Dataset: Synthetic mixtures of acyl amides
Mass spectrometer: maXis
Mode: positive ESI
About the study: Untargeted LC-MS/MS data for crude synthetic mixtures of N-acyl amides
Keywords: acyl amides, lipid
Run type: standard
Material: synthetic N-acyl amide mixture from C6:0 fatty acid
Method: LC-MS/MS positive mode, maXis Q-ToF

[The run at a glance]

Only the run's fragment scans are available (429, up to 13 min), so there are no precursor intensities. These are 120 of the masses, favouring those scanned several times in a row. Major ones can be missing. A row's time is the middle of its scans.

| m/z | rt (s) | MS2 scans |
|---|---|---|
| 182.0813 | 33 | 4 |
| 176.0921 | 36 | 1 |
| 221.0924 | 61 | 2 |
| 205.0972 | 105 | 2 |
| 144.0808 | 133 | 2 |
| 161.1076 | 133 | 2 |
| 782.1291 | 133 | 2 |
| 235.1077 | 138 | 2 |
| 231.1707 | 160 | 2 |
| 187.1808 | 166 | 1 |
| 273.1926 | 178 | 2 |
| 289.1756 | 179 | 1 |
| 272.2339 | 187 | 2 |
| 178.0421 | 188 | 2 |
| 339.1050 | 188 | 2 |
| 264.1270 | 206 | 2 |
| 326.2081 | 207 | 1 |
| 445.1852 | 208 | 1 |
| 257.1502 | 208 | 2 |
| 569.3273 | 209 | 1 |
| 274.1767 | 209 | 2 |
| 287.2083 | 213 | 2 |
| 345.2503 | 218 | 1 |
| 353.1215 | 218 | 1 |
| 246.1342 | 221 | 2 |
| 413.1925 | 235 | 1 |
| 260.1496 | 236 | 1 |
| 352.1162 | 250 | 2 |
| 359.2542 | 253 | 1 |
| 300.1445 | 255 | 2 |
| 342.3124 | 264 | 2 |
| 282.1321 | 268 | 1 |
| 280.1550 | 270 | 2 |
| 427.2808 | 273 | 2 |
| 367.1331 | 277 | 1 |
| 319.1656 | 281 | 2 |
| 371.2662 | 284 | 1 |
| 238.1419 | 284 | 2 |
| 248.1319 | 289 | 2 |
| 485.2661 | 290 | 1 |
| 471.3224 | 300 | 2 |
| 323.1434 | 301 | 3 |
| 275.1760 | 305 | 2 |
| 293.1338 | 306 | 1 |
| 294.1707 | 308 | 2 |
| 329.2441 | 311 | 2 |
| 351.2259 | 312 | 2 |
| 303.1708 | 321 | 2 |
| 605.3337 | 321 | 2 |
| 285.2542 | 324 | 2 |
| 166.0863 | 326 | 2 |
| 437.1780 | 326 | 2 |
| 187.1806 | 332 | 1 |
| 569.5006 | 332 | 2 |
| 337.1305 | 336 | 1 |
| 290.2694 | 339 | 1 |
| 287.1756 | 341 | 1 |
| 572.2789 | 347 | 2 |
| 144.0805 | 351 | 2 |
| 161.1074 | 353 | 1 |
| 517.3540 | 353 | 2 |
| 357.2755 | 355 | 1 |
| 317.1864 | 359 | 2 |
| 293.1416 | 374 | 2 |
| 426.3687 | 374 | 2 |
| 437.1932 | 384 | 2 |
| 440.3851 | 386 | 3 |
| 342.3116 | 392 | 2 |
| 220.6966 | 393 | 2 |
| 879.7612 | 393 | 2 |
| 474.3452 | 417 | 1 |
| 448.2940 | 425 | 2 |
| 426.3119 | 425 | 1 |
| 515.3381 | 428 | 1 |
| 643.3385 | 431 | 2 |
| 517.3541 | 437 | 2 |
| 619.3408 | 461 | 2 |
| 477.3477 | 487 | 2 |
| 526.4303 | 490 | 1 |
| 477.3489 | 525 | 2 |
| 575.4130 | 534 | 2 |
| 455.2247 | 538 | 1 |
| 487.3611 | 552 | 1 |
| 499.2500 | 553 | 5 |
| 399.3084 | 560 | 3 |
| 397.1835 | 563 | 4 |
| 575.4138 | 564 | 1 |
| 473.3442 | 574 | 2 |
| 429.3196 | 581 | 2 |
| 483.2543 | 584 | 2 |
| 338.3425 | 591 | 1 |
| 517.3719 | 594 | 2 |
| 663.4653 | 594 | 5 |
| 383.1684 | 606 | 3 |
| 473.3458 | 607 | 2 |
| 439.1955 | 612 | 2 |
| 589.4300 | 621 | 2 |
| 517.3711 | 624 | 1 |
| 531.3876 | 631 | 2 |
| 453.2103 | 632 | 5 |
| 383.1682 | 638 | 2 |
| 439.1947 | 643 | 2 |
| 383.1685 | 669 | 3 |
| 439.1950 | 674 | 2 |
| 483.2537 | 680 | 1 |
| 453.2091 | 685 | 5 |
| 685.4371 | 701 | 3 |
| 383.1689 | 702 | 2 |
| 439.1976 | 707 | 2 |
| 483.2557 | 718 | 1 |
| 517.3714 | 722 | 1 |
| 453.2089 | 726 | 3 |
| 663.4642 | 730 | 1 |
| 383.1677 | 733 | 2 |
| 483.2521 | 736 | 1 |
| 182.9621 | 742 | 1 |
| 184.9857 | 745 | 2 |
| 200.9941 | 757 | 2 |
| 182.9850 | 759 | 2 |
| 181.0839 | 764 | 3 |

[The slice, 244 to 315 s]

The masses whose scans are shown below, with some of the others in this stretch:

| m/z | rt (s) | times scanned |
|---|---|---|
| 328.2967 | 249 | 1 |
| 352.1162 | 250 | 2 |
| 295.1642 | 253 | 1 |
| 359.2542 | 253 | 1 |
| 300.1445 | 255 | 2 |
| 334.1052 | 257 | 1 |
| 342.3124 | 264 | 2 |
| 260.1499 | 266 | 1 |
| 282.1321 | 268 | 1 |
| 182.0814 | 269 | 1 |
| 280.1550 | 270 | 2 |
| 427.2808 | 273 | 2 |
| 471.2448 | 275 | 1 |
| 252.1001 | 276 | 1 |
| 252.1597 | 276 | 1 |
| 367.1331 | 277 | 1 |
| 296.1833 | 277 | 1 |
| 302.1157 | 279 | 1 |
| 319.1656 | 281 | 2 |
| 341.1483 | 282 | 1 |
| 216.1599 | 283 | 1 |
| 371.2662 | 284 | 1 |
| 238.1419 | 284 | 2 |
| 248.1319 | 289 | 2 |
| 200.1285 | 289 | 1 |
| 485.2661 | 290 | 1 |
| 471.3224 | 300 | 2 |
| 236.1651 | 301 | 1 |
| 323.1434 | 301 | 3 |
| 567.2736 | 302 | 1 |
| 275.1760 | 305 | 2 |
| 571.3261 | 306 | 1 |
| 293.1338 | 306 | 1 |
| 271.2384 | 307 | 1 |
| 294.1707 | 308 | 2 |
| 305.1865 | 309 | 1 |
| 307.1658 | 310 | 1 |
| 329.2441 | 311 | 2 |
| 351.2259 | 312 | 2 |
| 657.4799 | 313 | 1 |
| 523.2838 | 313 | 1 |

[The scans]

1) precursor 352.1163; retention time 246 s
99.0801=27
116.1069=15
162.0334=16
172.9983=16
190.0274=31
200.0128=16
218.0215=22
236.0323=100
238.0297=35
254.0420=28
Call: Ion formula probably C18H19NNaO5+. (p = 0.54).
Fragment ions: m/z 99.0801 C6H11O+; m/z 116.1069 C6H14NO+; m/z 236.0323 C12H7NNaO3+; m/z 254.0420 C12H9NNaO4+ loss of C6H10O

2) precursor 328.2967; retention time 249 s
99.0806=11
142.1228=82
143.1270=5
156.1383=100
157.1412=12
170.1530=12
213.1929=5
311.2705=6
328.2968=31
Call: Ion formula C18H38N3O2+; adduct and structure open. (p = 0.98).
Fragment ions: m/z 99.0806 C6H11O+; m/z 142.1228 C8H16NO+; m/z 156.1383 C9H18NO+; m/z 170.1530 C10H20NO+; m/z 311.2705 C18H35N2O2+ loss of NH3; m/z 328.2968 precursor

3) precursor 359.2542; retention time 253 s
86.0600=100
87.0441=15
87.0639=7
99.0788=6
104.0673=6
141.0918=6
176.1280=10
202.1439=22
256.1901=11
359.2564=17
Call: Ion formula probably C18H35N2O5+. (p = 0.70).
Fragment ions: m/z 86.0600 C4H8NO+; m/z 87.0441 C4H7O2+; m/z 141.0918 C8H13O2+; m/z 176.1280 C8H18NO3+; m/z 202.1439 C10H20NO3+; m/z 256.1901 C14H26NO3+; m/z 359.2564 precursor

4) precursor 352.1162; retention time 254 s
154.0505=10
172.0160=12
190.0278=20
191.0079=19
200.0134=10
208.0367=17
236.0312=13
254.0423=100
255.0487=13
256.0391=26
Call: Ion formula probably C18H19NNaO5+. (p = 0.72).
Fragment ions: m/z 154.0505 C7H8NO3+; m/z 208.0367 C11H7NNaO2+; m/z 236.0312 C12H7NNaO3+; m/z 254.0423 C12H9NNaO4+ loss of C6H10O

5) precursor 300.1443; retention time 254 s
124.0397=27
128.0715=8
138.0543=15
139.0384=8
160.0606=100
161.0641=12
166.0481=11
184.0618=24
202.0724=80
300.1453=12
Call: Fragments with one fitting formula: 160.0606 C6H10NO4+, 124.0397 C6H6NO2+. No confident formula. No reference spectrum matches.

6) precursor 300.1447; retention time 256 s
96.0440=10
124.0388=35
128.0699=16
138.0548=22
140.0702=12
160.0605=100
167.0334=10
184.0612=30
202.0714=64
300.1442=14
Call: Tentative formulas, best first: C14H22NO6+ 0.64. If C14H22NO6+: peaks explained: 202.0714 C8H12NO5+, 184.0612 C8H10NO4+, 167.0334 C8H7O4+, 160.0605 C6H10NO4+. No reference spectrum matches.

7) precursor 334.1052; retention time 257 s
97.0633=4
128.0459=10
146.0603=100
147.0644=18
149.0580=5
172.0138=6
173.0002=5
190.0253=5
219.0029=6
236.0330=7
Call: Ion formula probably C18H17NNaO4+. Another ion of the same compound would help confirm this. (p = 0.70).
Fragment ions: m/z 97.0633 C4H10NaO+; m/z 146.0603 C9H8NO+; m/z 149.0580 C7H10NaO2+

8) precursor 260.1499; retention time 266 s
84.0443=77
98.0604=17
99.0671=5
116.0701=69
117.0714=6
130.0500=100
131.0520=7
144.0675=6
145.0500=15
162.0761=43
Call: Ion C12H22NO5+, likely [M+H]+ of C12H21NO5; structure open. (p = 1.00). Likely class: Carboxylic acids and derivatives.
Fragment ions: m/z 84.0443 C4H6NO+; m/z 98.0604 C5H8NO+; m/z 116.0701 C5H10NO2+; m/z 130.0500 C5H8NO3+; m/z 145.0500 C6H9O4+; m/z 162.0761 C6H12NO4+ loss of C6H10O
Structure candidates for C12H21NO5 [M+H]+, most likely first: 2-(hexanoylamino)-5-methoxy-5-oxopentanoic acid, CCCCCC(=O)NC(CCC(=O)OC)C(=O)O (0.10); something else (0.90)

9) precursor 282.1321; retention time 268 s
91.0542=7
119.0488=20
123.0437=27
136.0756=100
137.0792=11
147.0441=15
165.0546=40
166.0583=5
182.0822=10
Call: Appears at about the same time as scan 8, and together they fit one molecule, C12H21NO5, as [M+H]+ there and [M+Na]+ here. So this ion is probably C12H21NNaO5+.
Fragment ions: m/z 91.0542 C7H7+; m/z 119.0488 C8H7O+; m/z 123.0437 C7H7O2+; m/z 136.0756 C8H10NO+; m/z 147.0441 C9H7O2+; m/z 165.0546 C9H9O3+

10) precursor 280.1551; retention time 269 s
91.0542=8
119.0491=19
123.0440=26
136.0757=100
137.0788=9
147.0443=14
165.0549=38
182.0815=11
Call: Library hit: C(c1ccc(O)cc1)C(NC(=O)CCCCC)C(=O)O; C15H21NO4; [M+H]+. Stereochemistry is not determined.
Fragment ions: m/z 91.0542 C7H7+ benzyl/tropylium; m/z 119.0491 C8H7O+; m/z 123.0440 C7H7O2+; m/z 136.0757 C8H10NO+ tyrosine immonium; m/z 147.0443 C9H7O2+; m/z 165.0549 C9H9O3+; m/z 182.0815 C9H12NO3+ loss of C6H10O

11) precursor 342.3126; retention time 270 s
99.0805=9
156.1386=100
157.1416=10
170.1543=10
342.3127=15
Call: Ion C19H40N3O2+, likely [M+H]+ of C19H39N3O2; structure open. (p = 0.99).
Fragment ions: m/z 99.0805 C6H11O+; m/z 156.1386 C9H18NO+; m/z 170.1543 C10H20NO+; m/z 342.3127 precursor

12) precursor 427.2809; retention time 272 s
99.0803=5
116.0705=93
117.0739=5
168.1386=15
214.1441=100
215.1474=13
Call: Ion formula C22H39N2O6+; adduct and structure open. (p = 1.00).
Fragment ions: m/z 99.0803 C6H11O+; m/z 116.0705 C5H10NO2+; m/z 168.1386 C10H18NO+; m/z 214.1441 C11H20NO3+

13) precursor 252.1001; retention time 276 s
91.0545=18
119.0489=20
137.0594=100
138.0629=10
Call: Fragments with one fitting formula: 91.0545 C7H7+. Possible markers: 91.0545 (benzyl or tropylium). Tentative formulas, best first: C9H19NO5P+ 0.11. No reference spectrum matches.

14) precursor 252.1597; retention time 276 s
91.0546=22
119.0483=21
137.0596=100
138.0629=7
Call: Level 2: C14H21NO3 | [M+H]+ | CCCCCC(=O)NCCc1ccc(O)c(O)c1 Isomers are not excluded.
Fragment ions: m/z 91.0546 C7H7+ benzyl/tropylium; m/z 119.0483 C8H7O+; m/z 137.0596 C8H9O2+

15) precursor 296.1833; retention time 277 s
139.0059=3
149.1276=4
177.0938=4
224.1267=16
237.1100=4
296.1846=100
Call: Ion formula probably C14H27NNaO4+. (p = 0.80).
Fragment ions: m/z 224.1267 C10H19NNaO3+ loss of C4H8O; m/z 237.1100 C11H18NaO4+ loss of C3H9N; m/z 296.1846 precursor

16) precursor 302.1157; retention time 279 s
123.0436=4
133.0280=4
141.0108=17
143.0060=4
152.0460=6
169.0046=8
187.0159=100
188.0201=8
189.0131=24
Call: Ion C15H21KNO3+, likely [M+K]+ of C15H21NO3; structure open. (p = 0.72).
Fragment ions: m/z 123.0436 C7H7O2+; m/z 133.0280 C8H5O2+; m/z 141.0108 C8H6K+; m/z 169.0046 C9H6KO+; m/z 187.0159 C9H8KO2+
Structure candidates for C15H21NO3 [M+K]+, most likely first: Phe-C6:0, CCCCCC(=O)NC(Cc1ccccc1)C(=O)O (0.31); something else (0.69)

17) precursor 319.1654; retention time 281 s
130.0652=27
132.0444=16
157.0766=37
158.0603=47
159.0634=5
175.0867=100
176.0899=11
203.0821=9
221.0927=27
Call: Ion C17H23N2O4+, likely [M+H]+ of C17H22N2O4; structure open. (p = 0.93).
Fragment ions: m/z 130.0652 C9H8N+; m/z 132.0444 C8H6NO+; m/z 157.0766 C10H9N2+; m/z 158.0603 C10H8NO+; m/z 175.0867 C10H11N2O+; m/z 203.0821 C11H11N2O2+; m/z 221.0927 C11H13N2O3+ loss of C6H10O

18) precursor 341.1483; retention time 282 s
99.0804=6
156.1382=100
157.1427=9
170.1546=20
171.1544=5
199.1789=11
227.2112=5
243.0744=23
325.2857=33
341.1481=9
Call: Appears at about the same time as scan 17, and the two masses fit one molecule, C17H22N2O4, as [M+H]+ there and [M+Na]+ here. The ion is then C17H22N2NaO4+.
Fragment ions: m/z 99.0804 C6H11O+; m/z 156.1382 C9H18NO+; m/z 243.0744 C11H12N2NaO3+ loss of C6H10O; m/z 341.1481 precursor

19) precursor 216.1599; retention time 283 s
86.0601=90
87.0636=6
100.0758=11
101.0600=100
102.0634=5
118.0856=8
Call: Ion C11H22NO3+, likely [M+H]+ of C11H21NO3; structure open. (p = 0.94).
Fragment ions: m/z 86.0601 C4H8NO+; m/z 100.0758 C5H10NO+; m/z 101.0600 C5H9O2+; m/z 118.0856 C5H12NO2+ loss of C6H10O
Structure candidates for C11H21NO3 [M+H]+, most likely first: Val-C6:0, CCCCCC(=O)NC(C(=O)O)C(C)C (0.16); something else (0.84)

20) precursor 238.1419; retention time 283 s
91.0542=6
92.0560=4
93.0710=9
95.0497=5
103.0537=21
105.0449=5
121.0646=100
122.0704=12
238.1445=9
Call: Comes out with scan 19, and together they fit one molecule, C11H21NO3, as [M+H]+ there and [M+Na]+ here. That would make the ion C11H21NNaO3+.
Fragment ions: m/z 91.0542 C7H7+; m/z 95.0497 C6H7O+; m/z 103.0537 C8H7+; m/z 121.0646 C8H9O+

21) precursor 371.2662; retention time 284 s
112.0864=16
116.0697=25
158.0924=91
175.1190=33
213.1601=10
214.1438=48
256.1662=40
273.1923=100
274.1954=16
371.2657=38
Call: Ion formula probably C18H35N4O4+. (p = 0.52).
Fragment ions: m/z 112.0864 C5H10N3+; m/z 116.0697 C5H10NO2+; m/z 158.0924 C6H12N3O2+; m/z 175.1190 C6H15N4O2+; m/z 213.1601 C11H21N2O2+; m/z 214.1438 C11H20NO3+; m/z 256.1662 C12H22N3O3+; m/z 273.1923 C12H25N4O3+ loss of C6H10O; m/z 371.2657 precursor

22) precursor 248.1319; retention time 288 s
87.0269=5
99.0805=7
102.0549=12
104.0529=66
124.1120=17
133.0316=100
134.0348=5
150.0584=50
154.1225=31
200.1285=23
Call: [M+H]+ of Met-C6:0 (C11H21NO3S); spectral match. CCCCCC(=O)NC(CCSC)C(=O)O No standard was run, so an isomer is possible.
Fragment ions: m/z 87.0269 C4H7S+; m/z 99.0805 C6H11O+; m/z 102.0549 C4H8NO2+; m/z 104.0529 C4H10NS+; m/z 124.1120 C8H14N+; m/z 133.0316 C5H9O2S+; m/z 150.0584 C5H12NO2S+ loss of C6H10O; m/z 154.1225 C9H16NO+ loss of C2H6O2S; m/z 200.1285 C10H18NO3+ loss of CH4S

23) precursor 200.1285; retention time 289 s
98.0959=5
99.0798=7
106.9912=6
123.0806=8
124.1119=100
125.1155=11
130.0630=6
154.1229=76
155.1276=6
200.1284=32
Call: Ion formula C10H18NO3+; adduct and structure open. (p = 0.99).
Fragment ions: m/z 98.0959 C6H12N+; m/z 99.0798 C6H11O+; m/z 123.0806 C8H11O+ loss of C2H7NO2; m/z 124.1119 C8H14N+ loss of C2H4O3; m/z 154.1229 C9H16NO+ loss of CH2O2; m/z 200.1284 precursor

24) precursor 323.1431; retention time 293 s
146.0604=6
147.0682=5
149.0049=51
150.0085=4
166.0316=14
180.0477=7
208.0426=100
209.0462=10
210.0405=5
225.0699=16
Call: Tentative formulas, best first: C16H23N2O3S+ 0.65. If right, neutral C16H22N2O3S, [M+H]+. If C16H23N2O3S+: fragment formulas: 225.0699 C10H13N2O2S+, 208.0426 C10H10NO2S+, 180.0477 C9H10NOS+, 166.0316 C8H8NOS+, 149.0049 C8H5OS+, 146.0604 C9H8NO+. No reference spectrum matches.

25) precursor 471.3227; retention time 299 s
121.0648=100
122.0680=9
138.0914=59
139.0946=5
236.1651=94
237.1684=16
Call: Ion formula C28H43N2O4+; adduct and structure open. (p = 0.99).
Fragment ions: m/z 121.0648 C8H9O+; m/z 138.0914 C8H12NO+; m/z 236.1651 C14H22NO2+

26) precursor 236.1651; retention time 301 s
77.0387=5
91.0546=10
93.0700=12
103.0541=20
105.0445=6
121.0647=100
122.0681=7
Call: Ion formula C14H22NO2+; adduct and structure open. (p = 1.00).
Fragment ions: m/z 77.0387 C6H5+; m/z 91.0546 C7H7+; m/z 93.0700 C7H9+; m/z 103.0541 C8H7+; m/z 121.0647 C8H9O+

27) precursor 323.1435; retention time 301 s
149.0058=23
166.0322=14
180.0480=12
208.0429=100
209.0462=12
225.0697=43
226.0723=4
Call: Tentative formulas, best first: C16H23N2O3S+ 0.19. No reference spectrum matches.

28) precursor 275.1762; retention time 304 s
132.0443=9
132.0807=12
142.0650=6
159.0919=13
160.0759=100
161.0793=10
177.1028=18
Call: Ion C16H23N2O2+, likely [M+H]+ of C16H22N2O2; structure open. (p = 0.90).
Fragment ions: m/z 132.0443 C8H6NO+; m/z 132.0807 C9H10N+; m/z 142.0650 C10H8N+; m/z 159.0919 C10H11N2+; m/z 160.0759 C10H10NO+; m/z 177.1028 C10H13N2O+ loss of C6H10O

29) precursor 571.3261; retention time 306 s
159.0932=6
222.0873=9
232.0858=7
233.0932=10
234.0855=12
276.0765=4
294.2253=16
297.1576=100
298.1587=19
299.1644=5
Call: Elutes with scan 28, and the two masses fit one molecule, C16H22N2O2, as [M+H]+ there and [2M+Na]+ here. So this ion is probably C32H44N4NaO4+.
Fragment ions: m/z 222.0873 C10H12N3O3+; m/z 233.0932 C15H14NaO+; m/z 234.0855 C9H13N3NaO3+; m/z 276.0765 C16H10N3O2+; m/z 297.1576 C16H22N2NaO2+

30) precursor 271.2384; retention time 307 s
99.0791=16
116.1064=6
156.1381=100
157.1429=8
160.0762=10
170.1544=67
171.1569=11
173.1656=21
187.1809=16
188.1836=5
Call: Ion C15H31N2O2+, likely [M+H]+ of C15H30N2O2; structure open. (p = 0.90).
Fragment ions: m/z 116.1064 C6H14NO+; m/z 156.1381 C9H18NO+; m/z 170.1544 C10H20NO+; m/z 173.1656 C9H21N2O+ loss of C6H10O; m/z 187.1809 C10H23N2O+ loss of C5H8O

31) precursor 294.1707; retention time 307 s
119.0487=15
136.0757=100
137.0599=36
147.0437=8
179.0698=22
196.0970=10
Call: Ion formula C16H24NO4+; adduct and structure open. (p = 1.00).
Fragment ions: m/z 119.0487 C8H7O+; m/z 136.0757 C8H10NO+; m/z 137.0599 C8H9O2+; m/z 147.0437 C9H7O2+; m/z 179.0698 C10H11O3+; m/z 196.0970 C10H14NO3+ loss of C6H10O

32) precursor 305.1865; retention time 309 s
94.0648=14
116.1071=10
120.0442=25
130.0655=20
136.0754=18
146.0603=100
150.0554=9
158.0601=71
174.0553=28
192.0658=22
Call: Ion C17H25N2O3+, likely [M+H]+ of C17H24N2O3; structure open. (p = 0.84).
Fragment ions: m/z 94.0648 C6H8N+; m/z 116.1071 C6H14NO+; m/z 120.0442 C7H6NO+; m/z 130.0655 C9H8N+; m/z 136.0754 C8H10NO+; m/z 146.0603 C9H8NO+; m/z 150.0554 C8H8NO2+; m/z 158.0601 C10H8NO+; m/z 174.0553 C10H8NO2+; m/z 192.0658 C10H10NO3+
Structure candidates for C17H24N2O3 [M+H]+, most likely first: Tilisolol, Cn1cc(OCC(O)CNC(C)(C)C)c2ccccc2c1=O (0.47); something else (0.53)

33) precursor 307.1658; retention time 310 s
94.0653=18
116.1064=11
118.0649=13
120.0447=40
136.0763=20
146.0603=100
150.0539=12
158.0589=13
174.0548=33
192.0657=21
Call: Ion C16H23N2O4+, likely [M+H]+ of C16H22N2O4; structure open. (p = 0.78).
Fragment ions: m/z 94.0653 C6H8N+; m/z 116.1064 C6H14NO+; m/z 118.0649 C8H8N+; m/z 120.0447 C7H6NO+; m/z 136.0763 C8H10NO+; m/z 146.0603 C9H8NO+; m/z 150.0539 C8H8NO2+; m/z 174.0548 C10H8NO2+; m/z 192.0657 C10H10NO3+

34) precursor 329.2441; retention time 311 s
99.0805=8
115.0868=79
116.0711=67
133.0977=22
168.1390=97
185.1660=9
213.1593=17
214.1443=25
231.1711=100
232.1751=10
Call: [M+H]+ of C17H32N2O4; best candidate, uncertain: 2,5-bis(hexanoylamino)pentanoic acid, CCCCCC(=O)NCCCC(NC(=O)CCCCC)C(=O)O. (p = 0.65).
Fragment ions: m/z 99.0805 C6H11O+; m/z 115.0868 C5H11N2O+; m/z 116.0711 C5H10NO2+; m/z 133.0977 C5H13N2O2+; m/z 168.1390 C10H18NO+; m/z 213.1593 C11H21N2O2+; m/z 214.1443 C11H20NO3+; m/z 231.1711 C11H23N2O3+ loss of C6H10O
Structure candidates for C17H32N2O4 [M+H]+, most likely first: 2,5-bis(hexanoylamino)pentanoic acid, CCCCCC(=O)NCCCC(NC(=O)CCCCC)C(=O)O (0.65); 5-amino-2-[di(hexanoyl)amino]pentanoic acid, CCCCCC(=O)N(C(=O)CCCCC)C(CCCN)C(=O)O (0.08); something else (0.27)

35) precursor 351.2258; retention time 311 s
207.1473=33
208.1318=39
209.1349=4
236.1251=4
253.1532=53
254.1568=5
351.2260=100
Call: Appears at about the same time as scan 34, and the two masses fit one molecule, C17H32N2O4, as [M+H]+ there and [M+Na]+ here. [M+Na]+ of C17H32N2O4; best candidate, uncertain: 2,5-bis(hexanoylamino)pentanoic acid, CCCCCC(=O)NCCCC(NC(=O)CCCCC)C(=O)O. (p = 0.65).
Fragment ions: m/z 207.1473 C10H20N2NaO+; m/z 236.1251 C11H19NNaO3+; m/z 253.1532 C11H22N2NaO3+ loss of C6H10O; m/z 351.2260 precursor
Structure candidates for C17H32N2O4 [M+Na]+, most likely first: 2,5-bis(hexanoylamino)pentanoic acid, CCCCCC(=O)NCCCC(NC(=O)CCCCC)C(=O)O (0.65); something else (0.35)

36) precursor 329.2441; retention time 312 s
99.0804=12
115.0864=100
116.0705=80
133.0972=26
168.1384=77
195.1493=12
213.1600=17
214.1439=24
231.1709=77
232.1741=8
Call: [M+H]+ of C17H32N2O4; best candidate, uncertain: 2,5-bis(hexanoylamino)pentanoic acid, CCCCCC(=O)NCCCC(NC(=O)CCCCC)C(=O)O. (p = 0.65).
Fragment ions: m/z 99.0804 C6H11O+; m/z 115.0864 C5H11N2O+; m/z 116.0705 C5H10NO2+; m/z 133.0972 C5H13N2O2+; m/z 168.1384 C10H18NO+; m/z 195.1493 C11H19N2O+; m/z 213.1600 C11H21N2O2+; m/z 214.1439 C11H20NO3+; m/z 231.1709 C11H23N2O3+ loss of C6H10O
Structure candidates for C17H32N2O4 [M+H]+, most likely first: 2,5-bis(hexanoylamino)pentanoic acid, CCCCCC(=O)NCCCC(NC(=O)CCCCC)C(=O)O (0.65); 5-amino-2-[di(hexanoyl)amino]pentanoic acid, CCCCCC(=O)N(C(=O)CCCCC)C(CCCN)C(=O)O (0.08); something else (0.27)

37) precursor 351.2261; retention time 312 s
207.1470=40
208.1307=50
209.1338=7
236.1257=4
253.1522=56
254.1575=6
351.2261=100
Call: Elutes with scan 34, and the two masses fit one molecule, C17H32N2O4, as [M+H]+ there and [M+Na]+ here. [M+Na]+ of C17H32N2O4; best candidate, uncertain: 2,5-bis(hexanoylamino)pentanoic acid, CCCCCC(=O)NCCCC(NC(=O)CCCCC)C(=O)O. (p = 0.65).
Fragment ions: m/z 207.1470 C10H20N2NaO+; m/z 208.1307 C10H19NNaO2+; m/z 236.1257 C11H19NNaO3+; m/z 253.1522 C11H22N2NaO3+ loss of C6H10O; m/z 351.2261 precursor
Structure candidates for C17H32N2O4 [M+Na]+, most likely first: 2,5-bis(hexanoylamino)pentanoic acid, CCCCCC(=O)NCCCC(NC(=O)CCCCC)C(=O)O (0.65); something else (0.35)

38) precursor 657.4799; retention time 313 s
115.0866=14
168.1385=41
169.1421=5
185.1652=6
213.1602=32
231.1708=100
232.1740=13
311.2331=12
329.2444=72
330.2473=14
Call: Elutes with scan 34, and the two masses fit one molecule, C17H32N2O4, as [M+H]+ there and [2M+H]+ here. The ion is then C34H65N4O8+.
Fragment ions: m/z 115.0866 C5H11N2O+; m/z 168.1385 C10H18NO+; m/z 185.1652 C10H21N2O+; m/z 213.1602 C11H21N2O2+; m/z 231.1708 C11H23N2O3+; m/z 311.2331 C17H31N2O3+; m/z 329.2444 C17H33N2O4+

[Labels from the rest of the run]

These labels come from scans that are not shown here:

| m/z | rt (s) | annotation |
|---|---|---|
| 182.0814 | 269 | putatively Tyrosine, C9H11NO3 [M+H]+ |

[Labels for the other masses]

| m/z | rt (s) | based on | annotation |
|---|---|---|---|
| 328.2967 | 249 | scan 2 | C18H38N3O2+ |
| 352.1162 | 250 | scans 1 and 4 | tentatively C18H19NNaO5+ |
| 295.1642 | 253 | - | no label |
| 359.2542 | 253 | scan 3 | tentatively C18H35N2O5+ |
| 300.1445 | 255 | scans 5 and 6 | no label |
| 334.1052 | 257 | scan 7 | tentatively C18H17NNaO4+ |
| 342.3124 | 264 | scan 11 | probably C19H39N3O2 [M+H]+ |
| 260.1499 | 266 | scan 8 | probably C12H21NO5 [M+H]+ |
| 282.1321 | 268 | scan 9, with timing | probably [M+Na]+ of the molecule that gives 260.1499 (C12H21NO5) |
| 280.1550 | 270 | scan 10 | putatively CCCCCC(=O)NC(Cc1ccc(O)cc1)C(=O)O, C15H21NO4 [M+H]+ |
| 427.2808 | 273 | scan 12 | C22H39N2O6+ |
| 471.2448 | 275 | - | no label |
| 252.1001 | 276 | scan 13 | no label |
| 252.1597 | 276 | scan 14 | putatively CCCCCC(=O)NCCc1ccc(O)c(O)c1, C14H21NO3 [M+H]+ |
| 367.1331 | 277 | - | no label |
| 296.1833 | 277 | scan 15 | tentatively C14H27NNaO4+ |
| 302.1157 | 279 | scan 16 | probably C15H21NO3 [M+K]+ |
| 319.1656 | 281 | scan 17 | probably C17H22N2O4 [M+H]+ |
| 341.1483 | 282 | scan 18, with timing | probably [M+Na]+ of the molecule that gives 319.1656 (C17H22N2O4) |
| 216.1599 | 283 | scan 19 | probably C11H21NO3 [M+H]+ |
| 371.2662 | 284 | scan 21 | tentatively C18H35N4O4+ |
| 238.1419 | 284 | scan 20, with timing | probably [M+Na]+ of the molecule that gives 216.1599 (C11H21NO3) |
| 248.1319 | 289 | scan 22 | putatively Met-C6:0, C11H21NO3S [M+H]+ |
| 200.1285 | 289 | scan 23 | C10H18NO3+ |
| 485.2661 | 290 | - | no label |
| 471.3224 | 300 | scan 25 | C28H43N2O4+ |
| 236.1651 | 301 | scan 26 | C14H22NO2+ |
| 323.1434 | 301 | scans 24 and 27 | no label |
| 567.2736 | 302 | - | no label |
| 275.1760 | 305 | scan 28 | probably C16H22N2O2 [M+H]+ |
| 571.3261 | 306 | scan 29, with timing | probably [2M+Na]+ of the molecule that gives 275.1760 (C16H22N2O2) |
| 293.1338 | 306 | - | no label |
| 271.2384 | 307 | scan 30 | probably C15H30N2O2 [M+H]+ |
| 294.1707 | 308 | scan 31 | C16H24NO4+ |
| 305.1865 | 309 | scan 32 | probably C17H24N2O3 [M+H]+ |
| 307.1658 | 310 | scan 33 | probably C16H22N2O4 [M+H]+ |
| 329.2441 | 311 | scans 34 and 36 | tentatively 2,5-bis(hexanoylamino)pentanoic acid, C17H32N2O4 [M+H]+ |
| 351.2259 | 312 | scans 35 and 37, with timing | probably [M+Na]+ of the molecule that gives 329.2441 (tentatively 2,5-bis(hexanoylamino)pentanoic acid) |
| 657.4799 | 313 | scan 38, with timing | probably [2M+H]+ of the molecule that gives 329.2441 (tentatively 2,5-bis(hexanoylamino)pentanoic acid) |
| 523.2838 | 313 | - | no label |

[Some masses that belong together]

- At 266 s, 2 masses probably come from one molecule, C12H21NO5: 260.1499 [M+H]+ and 282.1321 [M+Na]+.
- At 281 s, 2 masses probably come from one molecule, C17H22N2O4: 319.1656 [M+H]+ and 341.1483 [M+Na]+.
- At 283 s, 2 masses probably come from one molecule, C11H21NO3: 216.1599 [M+H]+ and 238.1419 [M+Na]+.
- At 305 s, 2 masses probably come from one molecule, C16H22N2O2: 275.1760 [M+H]+ and 571.3261 [2M+Na]+.
- At 311 s, 3 masses probably come from one molecule, tentatively 2,5-bis(hexanoylamino)pentanoic acid (C17H32N2O4): 329.2441 [M+H]+, 351.2259 [M+Na]+ and 657.4799 [2M+H]+.